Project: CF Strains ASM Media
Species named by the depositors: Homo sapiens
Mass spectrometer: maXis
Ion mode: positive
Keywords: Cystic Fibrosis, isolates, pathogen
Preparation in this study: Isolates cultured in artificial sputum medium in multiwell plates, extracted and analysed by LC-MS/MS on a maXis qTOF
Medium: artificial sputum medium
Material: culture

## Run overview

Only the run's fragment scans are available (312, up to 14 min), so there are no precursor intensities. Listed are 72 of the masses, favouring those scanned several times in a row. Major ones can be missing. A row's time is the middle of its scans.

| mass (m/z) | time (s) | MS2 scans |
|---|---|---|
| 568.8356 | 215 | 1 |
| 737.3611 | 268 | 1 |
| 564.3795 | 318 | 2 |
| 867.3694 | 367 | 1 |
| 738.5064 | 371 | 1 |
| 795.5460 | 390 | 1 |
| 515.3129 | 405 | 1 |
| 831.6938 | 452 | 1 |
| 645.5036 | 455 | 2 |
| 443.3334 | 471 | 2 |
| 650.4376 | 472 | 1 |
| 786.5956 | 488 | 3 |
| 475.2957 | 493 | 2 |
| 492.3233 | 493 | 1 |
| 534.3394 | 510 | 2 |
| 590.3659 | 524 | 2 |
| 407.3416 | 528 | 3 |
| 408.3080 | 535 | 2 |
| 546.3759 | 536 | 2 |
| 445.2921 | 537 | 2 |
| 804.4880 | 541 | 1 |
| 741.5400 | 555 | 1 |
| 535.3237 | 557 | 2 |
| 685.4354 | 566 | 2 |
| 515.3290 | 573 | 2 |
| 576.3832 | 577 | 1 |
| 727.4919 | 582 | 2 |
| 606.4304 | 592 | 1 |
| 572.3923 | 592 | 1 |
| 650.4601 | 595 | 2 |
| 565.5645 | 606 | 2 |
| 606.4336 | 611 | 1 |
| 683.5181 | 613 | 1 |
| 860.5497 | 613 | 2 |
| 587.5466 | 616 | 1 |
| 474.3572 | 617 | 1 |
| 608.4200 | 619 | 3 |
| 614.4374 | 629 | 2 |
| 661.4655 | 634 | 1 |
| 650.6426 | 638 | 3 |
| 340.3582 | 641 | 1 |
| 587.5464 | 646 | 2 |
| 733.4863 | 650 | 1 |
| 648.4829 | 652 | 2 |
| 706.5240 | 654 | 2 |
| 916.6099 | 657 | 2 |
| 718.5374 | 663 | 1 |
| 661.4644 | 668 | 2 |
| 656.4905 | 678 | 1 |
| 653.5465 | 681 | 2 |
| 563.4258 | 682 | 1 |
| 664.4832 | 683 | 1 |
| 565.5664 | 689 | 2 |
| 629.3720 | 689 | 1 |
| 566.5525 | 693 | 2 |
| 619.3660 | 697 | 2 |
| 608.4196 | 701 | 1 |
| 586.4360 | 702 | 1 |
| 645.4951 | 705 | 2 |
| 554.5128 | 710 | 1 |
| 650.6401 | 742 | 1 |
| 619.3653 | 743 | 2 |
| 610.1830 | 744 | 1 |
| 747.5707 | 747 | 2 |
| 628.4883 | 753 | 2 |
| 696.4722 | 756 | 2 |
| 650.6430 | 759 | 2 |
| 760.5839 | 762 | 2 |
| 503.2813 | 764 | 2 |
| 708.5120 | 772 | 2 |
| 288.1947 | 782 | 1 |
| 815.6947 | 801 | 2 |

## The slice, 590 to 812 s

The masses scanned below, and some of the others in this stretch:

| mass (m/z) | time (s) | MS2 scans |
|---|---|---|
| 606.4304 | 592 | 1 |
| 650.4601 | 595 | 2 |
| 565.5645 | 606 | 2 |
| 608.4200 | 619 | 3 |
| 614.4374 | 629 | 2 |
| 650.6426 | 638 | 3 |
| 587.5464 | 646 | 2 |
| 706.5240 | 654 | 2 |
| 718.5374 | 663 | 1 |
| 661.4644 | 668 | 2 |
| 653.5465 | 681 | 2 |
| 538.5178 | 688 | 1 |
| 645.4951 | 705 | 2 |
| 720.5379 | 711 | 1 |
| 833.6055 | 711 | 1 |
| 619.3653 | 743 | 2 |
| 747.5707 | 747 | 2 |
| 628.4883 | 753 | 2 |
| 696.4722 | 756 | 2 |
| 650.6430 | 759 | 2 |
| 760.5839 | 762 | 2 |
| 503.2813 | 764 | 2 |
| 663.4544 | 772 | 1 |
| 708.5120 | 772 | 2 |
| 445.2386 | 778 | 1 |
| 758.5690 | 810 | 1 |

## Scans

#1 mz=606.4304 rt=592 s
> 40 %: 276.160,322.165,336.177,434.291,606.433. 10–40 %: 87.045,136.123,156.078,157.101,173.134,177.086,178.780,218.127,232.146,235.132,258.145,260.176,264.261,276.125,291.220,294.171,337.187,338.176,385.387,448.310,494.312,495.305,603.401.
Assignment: Low-mass fragments fit 173.134 C13H17+, 87.045 C4H7O2+.

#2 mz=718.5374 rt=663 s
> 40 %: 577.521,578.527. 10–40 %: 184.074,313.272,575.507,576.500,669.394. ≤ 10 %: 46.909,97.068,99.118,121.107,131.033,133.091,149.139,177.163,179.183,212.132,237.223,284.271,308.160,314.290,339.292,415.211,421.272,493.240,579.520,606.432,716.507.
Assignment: Ion formula C39H77NO8P+; adduct and structure open.
Assigned peaks: 578.527 C33H73NO4P+ | 577.521 C37H69O4+ | 576.500 C36H66NO4+ | 575.507 C37H67O4+ | 421.272 C21H42O6P+ | 313.272 C19H37O3+ | 308.160 C13H27NO5P+ | 237.223 C16H29O+ | 184.074 C5H15NO4P+ | 177.163 C13H21+ | 131.033 C5H7O4+ | 99.118 C7H15+

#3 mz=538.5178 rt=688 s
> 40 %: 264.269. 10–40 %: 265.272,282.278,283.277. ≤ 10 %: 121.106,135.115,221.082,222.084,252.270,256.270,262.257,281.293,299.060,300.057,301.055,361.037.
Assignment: Lipid: Cer 18:1;O2/16:0 (C34H67NO3, [M+H]+).
Assigned peaks: 282.278 C18H36NO+ | 264.269 C18H34N+ | 252.270 C17H34N+

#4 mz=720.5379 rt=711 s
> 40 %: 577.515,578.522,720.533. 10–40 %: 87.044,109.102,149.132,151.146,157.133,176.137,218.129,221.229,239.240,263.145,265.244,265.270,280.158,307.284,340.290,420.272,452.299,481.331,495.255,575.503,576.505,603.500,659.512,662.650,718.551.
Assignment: Low-mass fragments fit 109.102 C8H13+, 87.044 C4H7O2+.

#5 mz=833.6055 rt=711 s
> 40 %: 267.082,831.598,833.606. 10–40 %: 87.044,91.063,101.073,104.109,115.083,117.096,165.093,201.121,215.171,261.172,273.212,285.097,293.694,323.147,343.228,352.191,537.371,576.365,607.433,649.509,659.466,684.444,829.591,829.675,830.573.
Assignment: Low-mass fragments fit 87.044 C4H7O2+.

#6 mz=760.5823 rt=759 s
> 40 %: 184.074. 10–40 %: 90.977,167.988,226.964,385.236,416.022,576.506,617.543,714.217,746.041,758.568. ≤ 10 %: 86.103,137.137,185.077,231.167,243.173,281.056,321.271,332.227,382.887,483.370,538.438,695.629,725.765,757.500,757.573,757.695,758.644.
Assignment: [M+H]+ of PC 34:1, C42H82NO8P (rule-based lipid annotation). Sum composition; the individual chains are not resolved.
Assigned peaks: 538.438 C32H61NO3P+ | 281.056 C13H14O5P+ | 243.173 C17H23O+

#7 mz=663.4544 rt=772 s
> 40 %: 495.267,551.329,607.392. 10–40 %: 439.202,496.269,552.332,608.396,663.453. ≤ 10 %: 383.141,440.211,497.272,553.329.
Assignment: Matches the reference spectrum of Tris(2,4-di-tert-butylphenyl)phosphate. Formula C42H63O4P, ion [M+H]+, structure CC(C)(C)c1ccc(OP(=O)(Oc2ccc(C(C)(C)C)cc2C(C)(C)C)Oc2ccc(C(C)(C)C)cc2C(C)(C)C)c(C(C)(C)C)c1.
Assigned peaks: 663.453 C42H64O4P+ (precursor) | 607.392 C38H56O4P+ (C4H8 lost) | 551.329 C34H48O4P+ | 495.267 C30H40O4P+ | 439.202 C26H32O4P+ | 383.141 C22H24O4P+

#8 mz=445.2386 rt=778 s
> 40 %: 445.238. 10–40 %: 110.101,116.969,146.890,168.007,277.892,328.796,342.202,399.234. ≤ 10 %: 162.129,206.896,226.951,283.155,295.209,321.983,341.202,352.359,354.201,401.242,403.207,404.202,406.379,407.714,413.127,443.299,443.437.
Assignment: Precursor loses CH2O2 to 399.234. Low-mass fragments fit 162.129 C11H16N+.

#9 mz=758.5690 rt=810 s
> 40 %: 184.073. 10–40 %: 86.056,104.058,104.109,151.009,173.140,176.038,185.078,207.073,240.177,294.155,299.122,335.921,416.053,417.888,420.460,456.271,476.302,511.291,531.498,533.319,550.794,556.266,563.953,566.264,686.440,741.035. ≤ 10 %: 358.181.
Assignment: phosphatidylcholine; PC 34:2; C42H80NO8P; [M+H]+.
Assigned peaks: 531.498 C32H67O5+ | 456.271 C20H43NO8P+ | 420.460 C29H58N+ | 184.073 C5H15NO4P+

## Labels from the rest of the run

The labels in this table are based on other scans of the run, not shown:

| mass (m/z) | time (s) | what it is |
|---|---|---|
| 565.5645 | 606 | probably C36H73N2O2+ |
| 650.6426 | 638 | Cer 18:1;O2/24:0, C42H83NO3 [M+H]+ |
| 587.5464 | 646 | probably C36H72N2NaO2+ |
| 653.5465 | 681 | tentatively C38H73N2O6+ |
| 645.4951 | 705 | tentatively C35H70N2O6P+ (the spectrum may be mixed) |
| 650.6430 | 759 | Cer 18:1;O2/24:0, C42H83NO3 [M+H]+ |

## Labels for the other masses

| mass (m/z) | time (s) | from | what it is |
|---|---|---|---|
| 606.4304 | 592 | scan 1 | not assigned |
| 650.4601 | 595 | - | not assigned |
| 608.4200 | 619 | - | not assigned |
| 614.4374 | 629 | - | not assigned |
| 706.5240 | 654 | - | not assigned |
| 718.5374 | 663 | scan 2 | C39H77NO8P+ |
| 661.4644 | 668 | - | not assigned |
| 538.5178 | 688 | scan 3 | Cer 18:1;O2/16:0, C34H67NO3 [M+H]+ |
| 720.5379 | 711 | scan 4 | not assigned |
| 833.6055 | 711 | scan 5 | not assigned |
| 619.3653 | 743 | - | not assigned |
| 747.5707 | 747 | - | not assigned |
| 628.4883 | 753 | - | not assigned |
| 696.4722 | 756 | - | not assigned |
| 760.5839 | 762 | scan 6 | PC 34:1, C42H82NO8P [M+H]+ |
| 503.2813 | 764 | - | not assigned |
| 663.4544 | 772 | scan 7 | putatively Tris(2,4-di-tert-butylphenyl)phosphate, C42H63O4P [M+H]+, usually a lab contaminant |
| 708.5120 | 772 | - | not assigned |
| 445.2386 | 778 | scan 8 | not assigned |
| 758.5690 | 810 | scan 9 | PC 34:2, C42H80NO8P [M+H]+ |